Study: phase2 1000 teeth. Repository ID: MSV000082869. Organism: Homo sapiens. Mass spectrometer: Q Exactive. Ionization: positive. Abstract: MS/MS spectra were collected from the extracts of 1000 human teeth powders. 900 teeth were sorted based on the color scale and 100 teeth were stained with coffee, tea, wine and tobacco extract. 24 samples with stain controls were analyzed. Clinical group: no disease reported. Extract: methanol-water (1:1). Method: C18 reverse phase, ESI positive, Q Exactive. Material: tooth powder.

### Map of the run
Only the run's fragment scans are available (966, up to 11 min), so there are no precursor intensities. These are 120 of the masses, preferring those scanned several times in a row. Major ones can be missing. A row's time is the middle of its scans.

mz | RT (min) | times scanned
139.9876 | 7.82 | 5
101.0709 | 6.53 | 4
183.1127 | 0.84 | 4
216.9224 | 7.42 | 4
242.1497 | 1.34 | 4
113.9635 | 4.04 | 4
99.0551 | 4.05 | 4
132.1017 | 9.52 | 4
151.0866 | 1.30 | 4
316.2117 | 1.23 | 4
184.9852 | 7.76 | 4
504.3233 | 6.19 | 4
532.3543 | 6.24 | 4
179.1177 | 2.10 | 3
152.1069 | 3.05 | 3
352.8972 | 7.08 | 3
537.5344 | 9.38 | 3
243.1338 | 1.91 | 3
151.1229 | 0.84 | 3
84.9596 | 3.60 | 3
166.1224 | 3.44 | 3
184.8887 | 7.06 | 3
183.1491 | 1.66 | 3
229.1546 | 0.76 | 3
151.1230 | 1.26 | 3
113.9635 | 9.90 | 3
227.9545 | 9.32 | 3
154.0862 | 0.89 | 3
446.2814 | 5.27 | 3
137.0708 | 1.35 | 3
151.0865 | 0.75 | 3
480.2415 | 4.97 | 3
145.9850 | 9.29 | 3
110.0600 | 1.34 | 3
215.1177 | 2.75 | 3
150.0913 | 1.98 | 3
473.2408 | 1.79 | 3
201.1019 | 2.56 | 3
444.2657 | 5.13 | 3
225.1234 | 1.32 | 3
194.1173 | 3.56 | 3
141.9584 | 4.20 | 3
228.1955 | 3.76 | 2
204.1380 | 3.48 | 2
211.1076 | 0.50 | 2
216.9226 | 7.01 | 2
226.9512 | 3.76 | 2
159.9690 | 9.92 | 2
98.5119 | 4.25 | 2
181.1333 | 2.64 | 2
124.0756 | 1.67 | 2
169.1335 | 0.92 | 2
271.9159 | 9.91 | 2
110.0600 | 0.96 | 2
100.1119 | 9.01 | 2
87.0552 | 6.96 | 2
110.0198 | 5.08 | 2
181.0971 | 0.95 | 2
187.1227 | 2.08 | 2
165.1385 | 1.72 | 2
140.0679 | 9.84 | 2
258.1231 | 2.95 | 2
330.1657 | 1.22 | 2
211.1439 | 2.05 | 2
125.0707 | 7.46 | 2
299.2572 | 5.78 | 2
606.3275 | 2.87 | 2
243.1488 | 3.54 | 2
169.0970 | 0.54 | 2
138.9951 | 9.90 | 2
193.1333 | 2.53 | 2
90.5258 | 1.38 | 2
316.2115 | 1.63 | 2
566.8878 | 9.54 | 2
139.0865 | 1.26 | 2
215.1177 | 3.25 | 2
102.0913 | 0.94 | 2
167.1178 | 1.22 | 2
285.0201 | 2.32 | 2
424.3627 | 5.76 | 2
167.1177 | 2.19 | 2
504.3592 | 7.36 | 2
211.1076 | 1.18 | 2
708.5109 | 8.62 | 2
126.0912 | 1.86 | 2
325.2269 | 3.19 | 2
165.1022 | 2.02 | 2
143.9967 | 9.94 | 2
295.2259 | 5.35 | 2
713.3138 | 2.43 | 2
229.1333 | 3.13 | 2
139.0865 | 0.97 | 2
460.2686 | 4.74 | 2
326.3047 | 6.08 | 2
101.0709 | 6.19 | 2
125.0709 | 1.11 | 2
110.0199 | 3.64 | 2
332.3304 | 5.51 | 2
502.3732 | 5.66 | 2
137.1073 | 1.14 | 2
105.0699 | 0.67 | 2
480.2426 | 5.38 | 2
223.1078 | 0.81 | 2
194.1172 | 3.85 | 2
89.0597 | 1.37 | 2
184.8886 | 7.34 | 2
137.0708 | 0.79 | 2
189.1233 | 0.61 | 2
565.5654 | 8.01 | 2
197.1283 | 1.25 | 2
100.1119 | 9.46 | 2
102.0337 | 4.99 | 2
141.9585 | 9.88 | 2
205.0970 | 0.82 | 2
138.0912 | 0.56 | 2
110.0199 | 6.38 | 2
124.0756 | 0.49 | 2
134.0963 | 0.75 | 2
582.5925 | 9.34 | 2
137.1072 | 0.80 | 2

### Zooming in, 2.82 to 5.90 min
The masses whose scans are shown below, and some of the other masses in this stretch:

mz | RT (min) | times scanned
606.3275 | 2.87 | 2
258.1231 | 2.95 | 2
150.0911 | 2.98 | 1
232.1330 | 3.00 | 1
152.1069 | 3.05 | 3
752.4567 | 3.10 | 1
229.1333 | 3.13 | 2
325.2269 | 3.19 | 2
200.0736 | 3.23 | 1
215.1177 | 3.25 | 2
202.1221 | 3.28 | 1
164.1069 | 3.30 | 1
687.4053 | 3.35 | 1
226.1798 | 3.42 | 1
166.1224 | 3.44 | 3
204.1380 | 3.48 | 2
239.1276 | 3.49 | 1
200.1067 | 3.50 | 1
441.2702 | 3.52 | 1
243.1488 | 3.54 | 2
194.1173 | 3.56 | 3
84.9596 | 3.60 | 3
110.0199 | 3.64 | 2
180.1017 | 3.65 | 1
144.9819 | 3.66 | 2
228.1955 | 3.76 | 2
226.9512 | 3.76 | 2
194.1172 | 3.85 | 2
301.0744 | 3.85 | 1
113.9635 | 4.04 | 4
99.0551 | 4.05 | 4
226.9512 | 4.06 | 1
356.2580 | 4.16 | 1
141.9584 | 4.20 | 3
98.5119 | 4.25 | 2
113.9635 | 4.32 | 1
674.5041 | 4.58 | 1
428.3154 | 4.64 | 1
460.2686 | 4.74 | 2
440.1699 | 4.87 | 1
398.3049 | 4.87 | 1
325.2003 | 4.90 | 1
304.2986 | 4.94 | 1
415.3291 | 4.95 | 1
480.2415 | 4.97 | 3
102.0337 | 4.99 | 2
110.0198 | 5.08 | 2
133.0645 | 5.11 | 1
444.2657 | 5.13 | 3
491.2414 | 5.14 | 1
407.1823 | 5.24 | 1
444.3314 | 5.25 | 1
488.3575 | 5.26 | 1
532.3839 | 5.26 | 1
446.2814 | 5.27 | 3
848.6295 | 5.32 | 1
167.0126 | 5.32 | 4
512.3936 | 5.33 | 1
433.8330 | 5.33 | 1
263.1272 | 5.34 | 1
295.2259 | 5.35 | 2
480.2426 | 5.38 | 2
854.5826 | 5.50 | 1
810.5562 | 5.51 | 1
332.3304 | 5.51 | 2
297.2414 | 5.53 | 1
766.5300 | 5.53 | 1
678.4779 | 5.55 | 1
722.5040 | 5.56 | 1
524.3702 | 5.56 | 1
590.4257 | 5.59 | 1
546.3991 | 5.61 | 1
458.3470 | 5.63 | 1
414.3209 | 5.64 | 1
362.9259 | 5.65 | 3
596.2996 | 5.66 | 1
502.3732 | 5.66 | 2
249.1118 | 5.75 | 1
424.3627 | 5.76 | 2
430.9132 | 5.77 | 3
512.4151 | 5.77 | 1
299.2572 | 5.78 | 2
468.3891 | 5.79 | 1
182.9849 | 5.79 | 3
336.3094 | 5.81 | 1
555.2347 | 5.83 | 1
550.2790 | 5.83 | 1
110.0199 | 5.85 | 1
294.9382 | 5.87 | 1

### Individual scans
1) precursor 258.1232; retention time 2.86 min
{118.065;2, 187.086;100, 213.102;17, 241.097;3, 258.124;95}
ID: C14H16N3O2+; most likely C14H15N3O2 as [M+H]+. No structure assigned.
Annotated peaks:
187.086 = C11H11N2O+ (loss of C3H5NO)
213.102 = C13H13N2O+ (loss of CH3NO)
258.124 = C14H16N3O2+ precursor

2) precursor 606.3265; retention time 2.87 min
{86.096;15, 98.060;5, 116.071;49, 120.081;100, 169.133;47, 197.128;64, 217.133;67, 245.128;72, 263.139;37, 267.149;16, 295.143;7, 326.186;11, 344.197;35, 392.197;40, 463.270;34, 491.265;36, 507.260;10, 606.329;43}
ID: C33H44N5O6+; most likely C33H43N5O6 as [M+H]+. No structure assigned.
Annotated peaks:
86.096 = C5H12N+
98.060 = C5H8NO+
116.071 = C5H10NO2+
120.081 = C8H10N+
169.133 = C9H17N2O+
197.128 = C10H17N2O2+
217.133 = C13H17N2O+
245.128 = C14H17N2O2+
263.139 = C14H19N2O3+
267.149 = C17H19N2O+
295.143 = C18H19N2O2+
326.186 = C19H24N3O2+
344.197 = C19H26N3O3+
392.197 = C23H26N3O3+
463.270 = C27H35N4O3+
491.265 = C28H35N4O4+
507.260 = C28H35N4O5+ (loss of C5H9NO)
606.329 = C33H44N5O6+ precursor
Possible structures for C33H43N5O6 [M+H]+ (probability):
CC(C)C(N)C(=O)N1CCCC1C(=O)NC(Cc1ccccc1)C(=O)NC(Cc1ccccc1)C(=O)N1CCCC1C(=O)O (in silico): 22%
something else: 78%

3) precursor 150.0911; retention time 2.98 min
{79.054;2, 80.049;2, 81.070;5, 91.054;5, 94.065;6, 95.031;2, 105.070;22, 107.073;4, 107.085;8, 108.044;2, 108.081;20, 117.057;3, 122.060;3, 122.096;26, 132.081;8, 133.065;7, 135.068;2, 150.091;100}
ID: Ion formula C9H12NO+; adduct and structure open.
Annotated peaks:
79.054 = C6H7+ (loss of C3H5NO)
80.049 = C5H6N+ (loss of C4H6O)
81.070 = C6H9+ (loss of C3H3NO)
91.054 = C7H7+ (loss of C2H5NO)
94.065 = C6H8N+ (loss of C3H4O)
105.070 = C8H9+ (loss of CH3NO)
107.085 = C8H11+ (loss of HNCO)
108.044 = C6H6NO+ (loss of C3H6)
108.081 = C7H10N+ (loss of C2H2O)
117.057 = C8H7N+•
122.060 = C7H8NO+ (loss of C2H4)
122.096 = C8H12N+ (loss of CO)
132.081 = C9H10N+ (loss of H2O)
133.065 = C9H9O+ (loss of NH3)
150.091 = C9H12NO+ precursor

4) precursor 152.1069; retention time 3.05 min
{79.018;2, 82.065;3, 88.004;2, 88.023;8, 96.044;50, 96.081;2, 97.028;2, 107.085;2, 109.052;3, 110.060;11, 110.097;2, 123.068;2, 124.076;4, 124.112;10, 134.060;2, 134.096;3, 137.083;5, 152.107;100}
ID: Ion formula C9H14NO+; adduct and structure open.
Annotated peaks:
79.018 = C5H3O+ (loss of C4H11N)
82.065 = C5H8N+ (loss of C4H6O)
96.044 = C5H6NO+ (loss of C4H8)
110.060 = C6H8NO+ (loss of C3H6)
110.097 = C7H12N+ (loss of C2H2O)
124.076 = C7H10NO+ (loss of C2H4)
124.112 = C8H14N+ (loss of CO)
134.096 = C9H12N+ (loss of H2O)
137.083 = C8H11NO+•
152.107 = C9H14NO+ precursor

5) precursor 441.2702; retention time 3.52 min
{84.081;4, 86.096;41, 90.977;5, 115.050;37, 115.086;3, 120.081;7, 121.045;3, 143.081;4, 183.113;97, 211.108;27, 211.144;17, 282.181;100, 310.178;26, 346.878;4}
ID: Ion formula probably C21H37N4O6+.
Annotated peaks:
86.096 = C5H12N+
115.050 = C4H7N2O2+
120.081 = C8H10N+
183.113 = C9H15N2O2+
211.108 = C10H15N2O3+
211.144 = C11H19N2O2+
282.181 = C14H24N3O3+

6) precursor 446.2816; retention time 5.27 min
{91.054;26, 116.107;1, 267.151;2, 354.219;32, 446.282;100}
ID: [M]+ of C27H41ClNO2; best candidate, uncertain: Strepthonium A, CC(C)(C)CC(C)(C)c1ccc(OCCOCC[N+](C)(C)Cc2ccccc2)c(Cl)c1.
Annotated peaks:
91.054 = C7H7+
267.151 = C16H24ClO+
354.219 = C20H33ClNO2+ (loss of C7H8)
446.282 = C27H41ClNO2+ precursor
Possible structures for C27H41ClNO2 [M]+ (probability):
Strepthonium A, CC(C)(C)CC(C)(C)c1ccc(OCCOCC[N+](C)(C)Cc2ccccc2)c(Cl)c1: 65%
something else: 35%

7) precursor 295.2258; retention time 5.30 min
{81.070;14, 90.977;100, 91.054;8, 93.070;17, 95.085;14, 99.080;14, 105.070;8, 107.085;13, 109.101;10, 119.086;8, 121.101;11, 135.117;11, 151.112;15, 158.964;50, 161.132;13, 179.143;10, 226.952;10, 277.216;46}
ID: C18H31O3+; most likely C18H30O3 as [M+H]+. No structure assigned.
Annotated peaks:
81.070 = C6H9+
91.054 = C7H7+
93.070 = C7H9+
95.085 = C7H11+
99.080 = C6H11O+
105.070 = C8H9+
107.085 = C8H11+
109.101 = C8H13+
119.086 = C9H11+
121.101 = C9H13+
135.117 = C10H15+
151.112 = C10H15O+
161.132 = C12H17+
179.143 = C12H19O+
277.216 = C18H29O2+ (loss of H2O)

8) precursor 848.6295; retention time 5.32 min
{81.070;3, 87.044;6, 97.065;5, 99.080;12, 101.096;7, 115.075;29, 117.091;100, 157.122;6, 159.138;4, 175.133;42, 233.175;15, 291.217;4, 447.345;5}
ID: Likely CC(O)COC(C)COC(C)COC(C)COC(C)COC(C)COC(C)COC(C)COC(C)COC(C)COC(C)COC(C)COC(C)COC(C)CO (C42H86O15, [M+NH4]+). Likely class: Organooxygen compounds.
Annotated peaks:
87.044 = C4H7O2+
97.065 = C6H9O+
99.080 = C6H11O+
101.096 = C6H13O+
115.075 = C6H11O2+
117.091 = C6H13O2+
157.122 = C9H17O2+
159.138 = C9H19O2+
175.133 = C9H19O3+
233.175 = C12H25O4+
447.345 = C28H47O4+
Possible structures for C42H86O15 [M+NH4]+ (probability):
CC(O)COC(C)COC(C)COC(C)COC(C)COC(C)COC(C)COC(C)COC(C)COC(C)COC(C)COC(C)COC(C)COC(C)CO: 78%
something else: 22%

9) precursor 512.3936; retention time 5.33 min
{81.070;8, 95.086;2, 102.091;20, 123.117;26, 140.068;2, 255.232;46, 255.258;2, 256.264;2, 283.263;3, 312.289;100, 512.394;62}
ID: C29H54NO6+; most likely C29H53NO6 as [M+H]+. No structure assigned.
Annotated peaks:
81.070 = C6H9+
102.091 = C5H12NO+
123.117 = C9H15+
255.232 = C16H31O2+
312.289 = C19H38NO2+
512.394 = C29H54NO6+ precursor
Possible structures for C29H53NO6 [M+H]+ (probability):
CCCCCCCCCCCCCC(=O)OCCN1C(C)(C)CC(OC(=O)CCC(=O)O)CC1(C)C (in silico): 17%
something else: 83%

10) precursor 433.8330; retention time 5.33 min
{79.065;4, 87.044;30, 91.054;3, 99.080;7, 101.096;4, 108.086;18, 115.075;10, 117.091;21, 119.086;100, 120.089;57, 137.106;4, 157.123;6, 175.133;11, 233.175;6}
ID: Low-mass fragments fit 157.123 C9H17O2+, 119.086 C9H11+, 117.091 C6H13O2+, 115.075 C6H11O2+, 99.080 C6H11O+, 87.044 C4H7O2+.

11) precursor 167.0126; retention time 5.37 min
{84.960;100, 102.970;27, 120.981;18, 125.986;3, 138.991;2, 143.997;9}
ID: Reads as inorganic or metal-containing ion.

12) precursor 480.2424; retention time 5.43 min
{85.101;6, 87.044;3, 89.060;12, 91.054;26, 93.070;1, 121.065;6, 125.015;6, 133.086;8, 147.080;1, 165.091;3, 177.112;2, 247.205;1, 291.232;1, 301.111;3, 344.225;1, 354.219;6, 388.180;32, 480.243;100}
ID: Low-mass fragments fit 133.086 C6H13O3+, 121.065 C8H9O+, 91.054 C7H7+, 89.060 C4H9O2+, 87.044 C4H7O2+, 85.101 C6H13+. Commonly read as 133.086 (polyethylene glycol unit), 91.054 (benzyl or tropylium), 89.060 (polyethylene glycol unit), though other structures fit.

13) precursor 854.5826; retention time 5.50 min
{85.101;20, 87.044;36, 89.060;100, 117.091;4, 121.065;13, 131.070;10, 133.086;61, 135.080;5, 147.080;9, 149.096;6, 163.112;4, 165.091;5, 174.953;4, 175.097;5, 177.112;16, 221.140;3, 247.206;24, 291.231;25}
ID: Tentatively CCCCCCCCCc1ccc(OCCOCCOCCOCCOCCOCCOCCOCCOCCOCCOCCOCCOCCOCCO)cc1 or a related isomer (C43H80O15, [M+NH4]+).
Annotated peaks:
85.101 = C6H13+
87.044 = C4H7O2+
89.060 = C4H9O2+
121.065 = C8H9O+
131.070 = C6H11O3+
133.086 = C6H13O3+
135.080 = C9H11O+
147.080 = C10H11O+
149.096 = C10H13O+
165.091 = C10H13O2+
175.097 = C8H15O4+
177.112 = C8H17O4+
247.206 = C17H27O+
291.231 = C19H31O2+
Possible structures for C43H80O15 [M+NH4]+ (probability):
CCCCCCCCCc1ccc(OCCOCCOCCOCCOCCOCCOCCOCCOCCOCCOCCOCCOCCOCCO)cc1: 33%
CCC(C)CCC(CC)c1ccc(OCCOCCOCCOCCOCCOCCOCCOCCOCCOCCOCCOCCOCCOCCO)cc1: 6%
CCCCCCC(C)(C)c1ccc(OCCOCCOCCOCCOCCOCCOCCOCCOCCOCCOCCOCCOCCOCCO)cc1: 4%
something else: 57%

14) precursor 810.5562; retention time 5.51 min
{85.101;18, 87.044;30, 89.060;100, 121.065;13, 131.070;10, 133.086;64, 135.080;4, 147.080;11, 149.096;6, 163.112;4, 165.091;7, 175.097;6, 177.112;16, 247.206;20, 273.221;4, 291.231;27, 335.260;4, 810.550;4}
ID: Tentatively CCCCCCCCCc1ccc(OCCOCCOCCOCCOCCOCCOCCOCCOCCOCCOCCOCCOCCO)cc1 or a related isomer (C41H76O14, [M+NH4]+). Likely class: Phenol ethers.
Annotated peaks:
85.101 = C6H13+
87.044 = C4H7O2+
89.060 = C4H9O2+
121.065 = C8H9O+
131.070 = C6H11O3+
133.086 = C6H13O3+
135.080 = C9H11O+
147.080 = C10H11O+
149.096 = C10H13O+
163.112 = C11H15O+
165.091 = C10H13O2+
175.097 = C8H15O4+
177.112 = C8H17O4+
247.206 = C17H27O+
291.231 = C19H31O2+
810.550 = C41H80NO14+ precursor
Possible structures for C41H76O14 [M+NH4]+ (probability):
CCCCCCCCCc1ccc(OCCOCCOCCOCCOCCOCCOCCOCCOCCOCCOCCOCCOCCO)cc1: 23%
CCCCCCC(C)(C)c1ccc(OCCOCCOCCOCCOCCOCCOCCOCCOCCOCCOCCOCCOCCO)cc1: 5%
CCC(C)CCC(CC)c1ccc(OCCOCCOCCOCCOCCOCCOCCOCCOCCOCCOCCOCCOCCO)cc1: 5%
CCCCCC(C)(CC)c1ccc(OCCOCCOCCOCCOCCOCCOCCOCCOCCOCCOCCOCCOCCO)cc1: 3%
something else: 64%

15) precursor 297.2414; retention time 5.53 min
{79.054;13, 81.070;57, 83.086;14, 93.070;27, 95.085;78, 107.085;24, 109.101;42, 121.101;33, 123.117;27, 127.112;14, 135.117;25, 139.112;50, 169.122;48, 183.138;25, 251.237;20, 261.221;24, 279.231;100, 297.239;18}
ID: Probably FA 18:2;O, C18H32O3, as [M+H]+.
Annotated peaks:
79.054 = C6H7+
81.070 = C6H9+
83.086 = C6H11+
93.070 = C7H9+
95.085 = C7H11+
107.085 = C8H11+
109.101 = C8H13+
121.101 = C9H13+
123.117 = C9H15+
127.112 = C8H15O+
135.117 = C10H15+
139.112 = C9H15O+
169.122 = C10H17O2+
183.138 = C11H19O2+
251.237 = C17H31O+ (loss of CH2O2)
261.221 = C18H29O+ (loss of 2 H2O)
279.231 = C18H31O2+ (loss of H2O)
297.239 = C18H33O3+ precursor

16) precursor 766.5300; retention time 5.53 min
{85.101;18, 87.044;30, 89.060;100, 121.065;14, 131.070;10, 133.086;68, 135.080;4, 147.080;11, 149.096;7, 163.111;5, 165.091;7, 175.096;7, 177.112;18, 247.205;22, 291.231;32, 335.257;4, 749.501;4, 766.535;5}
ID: Tentatively CCCCCCCCCc1ccc(OCCOCCOCCOCCOCCOCCOCCOCCOCCOCCOCCOCCO)cc1 or a related isomer (C39H72O13, [M+NH4]+).
Annotated peaks:
85.101 = C6H13+
87.044 = C4H7O2+
89.060 = C4H9O2+
121.065 = C8H9O+
131.070 = C6H11O3+
133.086 = C6H13O3+
135.080 = C9H11O+
147.080 = C10H11O+
149.096 = C10H13O+
163.111 = C11H15O+
165.091 = C10H13O2+
175.096 = C8H15O4+
177.112 = C8H17O4+
247.205 = C17H27O+
291.231 = C19H31O2+
335.257 = C21H35O3+
766.535 = C39H76NO13+ precursor
Possible structures for C39H72O13 [M+NH4]+ (probability):
CCCCCCCCCc1ccc(OCCOCCOCCOCCOCCOCCOCCOCCOCCOCCOCCOCCO)cc1: 33%
CCCCCCC(C)(C)c1ccc(OCCOCCOCCOCCOCCOCCOCCOCCOCCOCCOCCOCCO)cc1: 4%
something else: 63%

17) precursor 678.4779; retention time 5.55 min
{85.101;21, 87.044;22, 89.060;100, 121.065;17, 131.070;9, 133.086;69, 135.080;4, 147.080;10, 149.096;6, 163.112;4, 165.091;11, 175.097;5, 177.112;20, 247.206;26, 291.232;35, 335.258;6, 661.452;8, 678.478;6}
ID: Tentatively CCCCCCCCCc1ccc(OCCOCCOCCOCCOCCOCCOCCOCCOCCOCCO)cc1 or a related isomer (C35H64O11, [M+NH4]+).
Annotated peaks:
85.101 = C6H13+
87.044 = C4H7O2+
89.060 = C4H9O2+
121.065 = C8H9O+
131.070 = C6H11O3+
133.086 = C6H13O3+
135.080 = C9H11O+
147.080 = C10H11O+
149.096 = C10H13O+
163.112 = C11H15O+
165.091 = C10H13O2+
175.097 = C8H15O4+
177.112 = C8H17O4+
247.206 = C17H27O+
291.232 = C19H31O2+
335.258 = C21H35O3+
661.452 = C35H65O11+ (loss of NH3)
678.478 = C35H68NO11+ precursor
Possible structures for C35H64O11 [M+NH4]+ (probability):
CCCCCCCCCc1ccc(OCCOCCOCCOCCOCCOCCOCCOCCOCCOCCO)cc1: 18%
CCCCCCC(C)(C)c1ccc(OCCOCCOCCOCCOCCOCCOCCOCCOCCOCCO)cc1: 14%
CC(C)CC(C)CC(C)c1ccc(OCCOCCOCCOCCOCCOCCOCCOCCOCCOCCO)cc1: 6%
something else: 62%

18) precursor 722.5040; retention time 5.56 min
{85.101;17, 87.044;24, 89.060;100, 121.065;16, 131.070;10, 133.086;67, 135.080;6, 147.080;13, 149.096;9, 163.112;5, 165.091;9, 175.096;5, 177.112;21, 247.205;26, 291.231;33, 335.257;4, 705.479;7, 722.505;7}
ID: Tentatively CCCCCCCCCc1ccc(OCCOCCOCCOCCOCCOCCOCCOCCOCCOCCOCCO)cc1 or a related isomer (C37H68O12, [M+NH4]+).
Annotated peaks:
85.101 = C6H13+
87.044 = C4H7O2+
89.060 = C4H9O2+
121.065 = C8H9O+
131.070 = C6H11O3+
133.086 = C6H13O3+
135.080 = C9H11O+
147.080 = C10H11O+
149.096 = C10H13O+
163.112 = C11H15O+
165.091 = C10H13O2+
175.096 = C8H15O4+
177.112 = C8H17O4+
247.205 = C17H27O+
291.231 = C19H31O2+
705.479 = C37H69O12+ (loss of NH3)
722.505 = C37H72NO12+ precursor
Possible structures for C37H68O12 [M+NH4]+ (probability):
CCCCCCCCCc1ccc(OCCOCCOCCOCCOCCOCCOCCOCCOCCOCCOCCO)cc1: 37%
CCCCCCC(C)(C)c1ccc(OCCOCCOCCOCCOCCOCCOCCOCCOCCOCCOCCO)cc1: 11%
CCC(C)CCC(CC)c1ccc(OCCOCCOCCOCCOCCOCCOCCOCCOCCOCCOCCO)cc1: 6%
something else: 46%

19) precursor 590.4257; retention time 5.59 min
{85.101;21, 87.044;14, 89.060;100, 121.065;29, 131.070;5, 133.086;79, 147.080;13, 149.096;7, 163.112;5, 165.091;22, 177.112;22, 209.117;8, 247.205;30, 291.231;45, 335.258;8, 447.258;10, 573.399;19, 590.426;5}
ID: Tentatively CCCCCCCCCc1ccc(OCCOCCOCCOCCOCCOCCOCCOCCO)cc1 or a related isomer (C31H56O9, [M+NH4]+).
Annotated peaks:
85.101 = C6H13+
87.044 = C4H7O2+
121.065 = C8H9O+
131.070 = C6H11O3+
147.080 = C10H11O+
149.096 = C10H13O+
163.112 = C11H15O+
165.091 = C10H13O2+
209.117 = C12H17O3+
247.205 = C17H27O+
291.231 = C19H31O2+
447.258 = C22H39O9+
573.399 = C31H57O9+ (loss of NH3)
590.426 = C31H60NO9+ precursor
Possible structures for C31H56O9 [M+NH4]+ (probability):
CCCCCCCCCc1ccc(OCCOCCOCCOCCOCCOCCOCCOCCO)cc1: 30%
CCCCCCC(C)(C)c1ccc(OCCOCCOCCOCCOCCOCCOCCOCCO)cc1: 20%
something else: 50%

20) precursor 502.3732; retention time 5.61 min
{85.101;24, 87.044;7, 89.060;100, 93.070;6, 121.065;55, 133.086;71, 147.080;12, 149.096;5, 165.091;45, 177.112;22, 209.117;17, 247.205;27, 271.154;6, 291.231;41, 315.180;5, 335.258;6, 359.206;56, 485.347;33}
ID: C27H52NO7+; most likely C27H48O7 as [M+NH4]+. No structure assigned.
Annotated peaks:
85.101 = C6H13+
87.044 = C4H7O2+
93.070 = C7H9+
121.065 = C8H9O+
147.080 = C10H11O+
149.096 = C10H13O+
165.091 = C10H13O2+
209.117 = C12H17O3+
247.205 = C17H27O+
271.154 = C14H23O5+
315.180 = C16H27O6+
359.206 = C18H31O7+
485.347 = C27H49O7+ (loss of NH3)
Possible structures for C27H48O7 [M+NH4]+ (probability):
CCCCCCC(C)(C)c1ccc(OCCOCCOCCOCCOCCOCCO)cc1: 21%
CCCCCCCCCc1ccc(OCCOCCOCCOCCOCCOCCO)cc1: 14%
something else: 65%

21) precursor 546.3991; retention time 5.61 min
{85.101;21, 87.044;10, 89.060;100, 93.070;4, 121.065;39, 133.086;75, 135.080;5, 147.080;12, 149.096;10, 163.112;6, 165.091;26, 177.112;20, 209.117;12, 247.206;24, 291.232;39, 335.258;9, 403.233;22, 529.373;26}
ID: Tentatively CCCCCCCCCc1ccc(OCCOCCOCCOCCOCCOCCOCCO)cc1 or a related isomer (C29H52O8, [M+NH4]+).
Annotated peaks:
85.101 = C6H13+
87.044 = C4H7O2+
93.070 = C7H9+
121.065 = C8H9O+
135.080 = C9H11O+
147.080 = C10H11O+
149.096 = C10H13O+
163.112 = C11H15O+
165.091 = C10H13O2+
209.117 = C12H17O3+
247.206 = C17H27O+
291.232 = C19H31O2+
403.233 = C20H35O8+
529.373 = C29H53O8+ (loss of NH3)
Possible structures for C29H52O8 [M+NH4]+ (probability):
CCCCCCCCCc1ccc(OCCOCCOCCOCCOCCOCCOCCO)cc1: 22%
CCCCCCC(C)(C)c1ccc(OCCOCCOCCOCCOCCOCCOCCO)cc1: 18%
something else: 60%

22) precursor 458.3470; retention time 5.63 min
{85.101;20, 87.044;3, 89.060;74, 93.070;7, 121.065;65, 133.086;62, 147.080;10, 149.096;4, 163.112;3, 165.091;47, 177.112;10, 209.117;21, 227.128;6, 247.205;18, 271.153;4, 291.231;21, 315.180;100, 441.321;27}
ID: C25H48NO6+; most likely C25H44O6 as [M+NH4]+. No structure assigned.
Annotated peaks:
85.101 = C6H13+
93.070 = C7H9+
121.065 = C8H9O+
147.080 = C10H11O+
149.096 = C10H13O+
165.091 = C10H13O2+
209.117 = C12H17O3+
227.128 = C12H19O4+
247.205 = C17H27O+
271.153 = C14H23O5+
315.180 = C16H27O6+
441.321 = C25H45O6+ (loss of NH3)
Possible structures for C25H44O6 [M+NH4]+ (probability):
CCCCCCC(C)(C)c1ccc(OCCOCCOCCOCCOCCO)cc1: 28%
CCCCCCCCCc1ccc(OCCOCCOCCOCCOCCO)cc1: 14%
something else: 58%

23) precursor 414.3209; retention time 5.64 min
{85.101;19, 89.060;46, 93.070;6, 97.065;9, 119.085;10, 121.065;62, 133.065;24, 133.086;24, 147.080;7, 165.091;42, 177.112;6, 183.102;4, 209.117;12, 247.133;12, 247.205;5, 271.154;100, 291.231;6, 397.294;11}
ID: C23H44NO5+; most likely C23H40O5 as [M+NH4]+. No structure assigned.
Annotated peaks:
85.101 = C6H13+
93.070 = C7H9+
97.065 = C6H9O+
119.085 = C9H11+
121.065 = C8H9O+
133.065 = C9H9O+
147.080 = C10H11O+
165.091 = C10H13O2+
209.117 = C12H17O3+
271.154 = C14H23O5+
397.294 = C23H41O5+ (loss of NH3)

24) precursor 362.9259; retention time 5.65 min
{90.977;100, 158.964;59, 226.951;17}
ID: Reads as salt cluster ion.

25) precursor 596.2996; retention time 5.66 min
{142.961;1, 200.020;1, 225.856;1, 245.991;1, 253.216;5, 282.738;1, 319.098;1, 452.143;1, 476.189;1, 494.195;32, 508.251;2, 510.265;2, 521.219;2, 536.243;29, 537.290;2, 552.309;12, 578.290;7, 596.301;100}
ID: Ion formula probably C37H42NO6+.
Annotated peaks:
253.216 = C16H29O2+
494.195 = C31H28NO5+
510.265 = C33H36NO4+ (loss of C4H6O2)
536.243 = C34H34NO5+ (loss of C3H8O)
552.309 = C36H42NO4+ (loss of CO2)
578.290 = C37H40NO5+ (loss of H2O)
596.301 = C37H42NO6+ precursor

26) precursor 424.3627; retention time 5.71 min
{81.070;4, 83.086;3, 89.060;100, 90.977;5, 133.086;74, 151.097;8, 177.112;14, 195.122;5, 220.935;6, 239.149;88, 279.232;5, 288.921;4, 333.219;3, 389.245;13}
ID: Likely Laureth-5, CCCCCCCCCCCCOCCOCCOCCOCCOCCO or a close isomer (C22H46O6, [M+NH4]+). Likely class: Organooxygen compounds.
Annotated peaks:
151.097 = C6H15O4+
195.122 = C8H19O5+
239.149 = C10H23O6+
Possible structures for C22H46O6 [M+NH4]+ (probability):
Laureth-5, CCCCCCCCCCCCOCCOCCOCCOCCOCCO: 48%
CCCCCCCCCCC(C)OCCOCCOCCOCCOCCO: 17%
CCCCCCCCCC(CC)OCCOCCOCCOCCOCCO: 9%
CCCCCCCC(CCCC)OCCOCCOCCOCCOCCO: 4%
something else: 22%

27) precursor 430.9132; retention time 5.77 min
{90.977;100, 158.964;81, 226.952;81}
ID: Reads as salt cluster ion.

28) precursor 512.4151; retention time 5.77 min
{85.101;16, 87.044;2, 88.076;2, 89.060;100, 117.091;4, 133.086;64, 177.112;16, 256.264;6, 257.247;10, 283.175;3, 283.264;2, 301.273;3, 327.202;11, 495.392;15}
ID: Likely Dodecylheptaglycol, CCCCCCCCCCCCOCCOCCOCCOCCOCCOCCOCCO or a close isomer (C26H54O8, [M+NH4]+).
Annotated peaks:
85.101 = C6H13+
89.060 = C4H9O2+
133.086 = C6H13O3+
177.112 = C8H17O4+
256.264 = C16H34NO+
257.247 = C16H33O2+
327.202 = C14H31O8+

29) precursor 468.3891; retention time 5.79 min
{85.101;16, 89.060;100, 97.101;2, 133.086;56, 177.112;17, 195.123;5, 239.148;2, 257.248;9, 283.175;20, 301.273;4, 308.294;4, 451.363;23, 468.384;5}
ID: C24H54NO7+; most likely C24H50O7 as [M+NH4]+. No structure assigned. Likely class: Organooxygen compounds.
Annotated peaks:
85.101 = C6H13+
195.123 = C8H19O5+
257.248 = C16H33O2+
283.175 = C12H27O7+
451.363 = C24H51O7+ (loss of NH3)
468.384 = C24H54NO7+ precursor
Possible structures for C24H50O7 [M+NH4]+ (probability):
Hexaethylene glycol monododecyl ether, CCCCCCCCCCCCOCCOCCOCCOCCOCCOCCO: 38%
CCCCCCCCCCC(C)OCCOCCOCCOCCOCCOCCO (in silico): 5%
something else: 57%

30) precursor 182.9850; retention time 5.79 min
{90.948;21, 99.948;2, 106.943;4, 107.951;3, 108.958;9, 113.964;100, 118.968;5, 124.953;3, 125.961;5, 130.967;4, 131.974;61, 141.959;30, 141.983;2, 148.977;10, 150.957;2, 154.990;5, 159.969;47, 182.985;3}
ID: Reads as iron adduct ion (FeC5H7N2O2+).

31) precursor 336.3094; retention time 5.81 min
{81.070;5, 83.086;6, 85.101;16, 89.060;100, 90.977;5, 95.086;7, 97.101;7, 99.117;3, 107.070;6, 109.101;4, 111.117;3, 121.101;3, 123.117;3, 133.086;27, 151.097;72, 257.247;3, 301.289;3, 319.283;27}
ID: Likely Triethylene Glycol Monododecyl Ether, CCCCCCCCCCCCOCCOCCOCCO or a close isomer (C18H38O4, [M+NH4]+).
Annotated peaks:
81.070 = C6H9+
83.086 = C6H11+
85.101 = C6H13+
95.086 = C7H11+
97.101 = C7H13+
107.070 = C4H11O3+
151.097 = C6H15O4+
319.283 = C18H39O4+ (loss of NH3)

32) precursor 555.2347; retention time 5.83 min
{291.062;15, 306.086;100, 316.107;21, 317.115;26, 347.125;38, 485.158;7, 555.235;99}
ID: Ion formula probably C32H36NaO7+. Another ion of the same compound would help confirm this.
Annotated peaks:
291.062 = C16H12NaO4+
306.086 = C17H15NaO4+•
316.107 = C19H17NaO3+•
317.115 = C19H18NaO3+
347.125 = C20H20NaO4+
485.158 = C27H26NaO7+ (loss of C5H10)
555.235 = C32H36NaO7+ precursor

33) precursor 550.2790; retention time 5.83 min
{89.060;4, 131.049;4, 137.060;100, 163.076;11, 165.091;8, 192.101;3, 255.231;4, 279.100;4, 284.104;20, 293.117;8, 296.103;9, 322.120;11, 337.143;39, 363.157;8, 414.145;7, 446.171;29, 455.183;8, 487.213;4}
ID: Ion formula probably C32H40NO7+.
Annotated peaks:
137.060 = C8H9O2+
163.076 = C10H11O2+
165.091 = C10H13O2+
255.231 = C16H31O2+
279.100 = C18H15O3+
284.104 = C17H16O4+•
293.117 = C19H17O3+
322.120 = C20H18O4+•
337.143 = C21H21O4+
363.157 = C23H23O4+
446.171 = C27H26O6+•
455.183 = C29H27O5+
487.213 = C30H31O6+

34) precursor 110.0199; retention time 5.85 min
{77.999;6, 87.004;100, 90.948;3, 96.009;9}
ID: Reads as inorganic or metal-containing ion.

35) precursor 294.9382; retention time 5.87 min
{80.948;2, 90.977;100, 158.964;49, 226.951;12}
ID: Reads as salt cluster ion.

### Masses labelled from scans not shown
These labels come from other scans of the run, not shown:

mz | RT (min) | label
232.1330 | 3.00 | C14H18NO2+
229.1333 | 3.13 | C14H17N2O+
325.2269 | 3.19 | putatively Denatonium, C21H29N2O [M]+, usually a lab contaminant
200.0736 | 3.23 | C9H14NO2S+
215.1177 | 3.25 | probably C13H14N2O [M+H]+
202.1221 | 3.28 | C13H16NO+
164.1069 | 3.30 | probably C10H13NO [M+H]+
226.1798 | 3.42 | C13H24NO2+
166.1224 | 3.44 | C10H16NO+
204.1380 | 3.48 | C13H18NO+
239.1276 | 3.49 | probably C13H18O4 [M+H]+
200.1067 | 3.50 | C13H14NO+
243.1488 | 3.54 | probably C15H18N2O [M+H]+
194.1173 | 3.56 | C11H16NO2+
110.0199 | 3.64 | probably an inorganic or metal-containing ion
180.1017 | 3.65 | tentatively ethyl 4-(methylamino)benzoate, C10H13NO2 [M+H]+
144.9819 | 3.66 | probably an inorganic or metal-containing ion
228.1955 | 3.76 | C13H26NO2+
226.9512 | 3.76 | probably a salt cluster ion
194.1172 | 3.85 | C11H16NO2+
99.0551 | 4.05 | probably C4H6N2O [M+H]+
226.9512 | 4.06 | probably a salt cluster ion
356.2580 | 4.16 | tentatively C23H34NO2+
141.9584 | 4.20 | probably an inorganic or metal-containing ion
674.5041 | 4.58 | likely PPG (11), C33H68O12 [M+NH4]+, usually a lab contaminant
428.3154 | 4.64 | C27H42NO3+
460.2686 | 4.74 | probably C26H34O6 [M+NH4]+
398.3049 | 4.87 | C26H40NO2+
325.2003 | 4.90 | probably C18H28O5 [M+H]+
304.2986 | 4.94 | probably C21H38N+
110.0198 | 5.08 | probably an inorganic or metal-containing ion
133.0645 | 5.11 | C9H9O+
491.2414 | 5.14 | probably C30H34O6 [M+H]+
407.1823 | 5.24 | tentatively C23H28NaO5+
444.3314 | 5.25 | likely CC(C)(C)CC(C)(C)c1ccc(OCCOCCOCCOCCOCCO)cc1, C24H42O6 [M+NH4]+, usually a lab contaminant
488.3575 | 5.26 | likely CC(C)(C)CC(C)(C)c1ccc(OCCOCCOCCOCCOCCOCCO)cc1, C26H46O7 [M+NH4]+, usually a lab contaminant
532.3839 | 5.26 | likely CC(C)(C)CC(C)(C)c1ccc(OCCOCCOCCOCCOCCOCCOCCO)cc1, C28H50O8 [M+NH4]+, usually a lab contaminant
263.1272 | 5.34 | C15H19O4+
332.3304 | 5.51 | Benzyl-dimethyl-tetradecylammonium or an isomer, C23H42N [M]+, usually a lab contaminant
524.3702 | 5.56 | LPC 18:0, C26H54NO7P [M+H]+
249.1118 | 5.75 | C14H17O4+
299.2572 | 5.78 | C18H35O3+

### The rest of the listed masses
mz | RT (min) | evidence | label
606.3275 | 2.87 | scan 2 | probably C33H43N5O6 [M+H]+
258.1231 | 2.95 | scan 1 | probably C14H15N3O2 [M+H]+
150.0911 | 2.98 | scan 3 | C9H12NO+
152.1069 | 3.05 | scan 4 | C9H14NO+
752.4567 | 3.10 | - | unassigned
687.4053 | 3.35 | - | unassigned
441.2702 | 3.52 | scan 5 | tentatively C21H37N4O6+
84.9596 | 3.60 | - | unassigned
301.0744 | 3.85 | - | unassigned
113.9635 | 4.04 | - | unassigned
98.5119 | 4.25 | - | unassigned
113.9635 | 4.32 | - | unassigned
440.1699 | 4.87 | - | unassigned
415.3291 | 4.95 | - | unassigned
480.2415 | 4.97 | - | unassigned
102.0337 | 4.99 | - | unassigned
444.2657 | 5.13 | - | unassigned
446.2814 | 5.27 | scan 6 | tentatively Strepthonium A, C27H41ClNO2 [M]+
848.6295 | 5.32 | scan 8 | likely CC(O)COC(C)COC(C)COC(C)COC(C)COC(C)COC(C)COC(C)COC(C)COC(C)COC(C)COC(C)COC(C)COC(C)CO, C42H86O15 [M+NH4]+, usually a lab contaminant
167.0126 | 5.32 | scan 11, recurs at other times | probably an inorganic or metal-containing ion (perhaps background, or a peak's tail)
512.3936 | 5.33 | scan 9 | probably C29H53NO6 [M+H]+
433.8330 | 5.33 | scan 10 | unassigned
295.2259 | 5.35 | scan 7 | probably C18H30O3 [M+H]+
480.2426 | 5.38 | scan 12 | unassigned
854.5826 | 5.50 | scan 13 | tentatively CCCCCCCCCc1ccc(OCCOCCOCCOCCOCCOCCOCCOCCOCCOCCOCCOCCOCCOCCO)cc1 or an isomer, C43H80O15 [M+NH4]+, usually a lab contaminant
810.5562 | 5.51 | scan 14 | tentatively CCCCCCCCCc1ccc(OCCOCCOCCOCCOCCOCCOCCOCCOCCOCCOCCOCCOCCO)cc1 or an isomer, C41H76O14 [M+NH4]+, usually a lab contaminant
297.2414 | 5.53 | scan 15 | likely FA 18:2;O, C18H32O3 [M+H]+
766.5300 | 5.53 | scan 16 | tentatively CCCCCCCCCc1ccc(OCCOCCOCCOCCOCCOCCOCCOCCOCCOCCOCCOCCO)cc1 or an isomer, C39H72O13 [M+NH4]+, usually a lab contaminant
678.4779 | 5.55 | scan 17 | tentatively CCCCCCCCCc1ccc(OCCOCCOCCOCCOCCOCCOCCOCCOCCOCCO)cc1 or an isomer, C35H64O11 [M+NH4]+, usually a lab contaminant
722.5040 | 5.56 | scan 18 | tentatively CCCCCCCCCc1ccc(OCCOCCOCCOCCOCCOCCOCCOCCOCCOCCOCCO)cc1 or an isomer, C37H68O12 [M+NH4]+, usually a lab contaminant
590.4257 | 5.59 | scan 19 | tentatively CCCCCCCCCc1ccc(OCCOCCOCCOCCOCCOCCOCCOCCO)cc1 or an isomer, C31H56O9 [M+NH4]+, usually a lab contaminant
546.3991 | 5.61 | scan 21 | tentatively CCCCCCCCCc1ccc(OCCOCCOCCOCCOCCOCCOCCO)cc1 or an isomer, C29H52O8 [M+NH4]+, usually a lab contaminant
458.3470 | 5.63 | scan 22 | probably C25H44O6 [M+NH4]+, in a PEG-type series, so probably a contaminant
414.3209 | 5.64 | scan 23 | probably C23H40O5 [M+NH4]+, in a PEG-type series, so probably a contaminant
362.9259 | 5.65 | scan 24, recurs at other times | probably a salt cluster ion (perhaps background, or a peak's tail)
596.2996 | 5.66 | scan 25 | tentatively C37H42NO6+
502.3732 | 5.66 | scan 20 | probably C27H48O7 [M+NH4]+, in a PEG-type series, so probably a contaminant
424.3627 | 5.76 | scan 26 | likely Laureth-5 or an isomer, C22H46O6 [M+NH4]+, usually a lab contaminant
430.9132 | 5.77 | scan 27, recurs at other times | probably a salt cluster ion (perhaps background, or a peak's tail)
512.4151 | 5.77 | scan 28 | likely Dodecylheptaglycol or an isomer, C26H54O8 [M+NH4]+, usually a lab contaminant
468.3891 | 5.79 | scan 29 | probably C24H50O7 [M+NH4]+
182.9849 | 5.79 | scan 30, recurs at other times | probably an iron adduct ion (perhaps background, or a peak's tail)
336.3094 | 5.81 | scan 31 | likely Triethylene Glycol Monododecyl Ether or an isomer, C18H38O4 [M+NH4]+, usually a lab contaminant
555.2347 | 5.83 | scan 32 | tentatively C32H36NaO7+
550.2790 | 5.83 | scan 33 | tentatively C32H40NO7+
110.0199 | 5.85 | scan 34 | probably an inorganic or metal-containing ion
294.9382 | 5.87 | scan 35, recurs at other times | probably a salt cluster ion (perhaps background, or a peak's tail)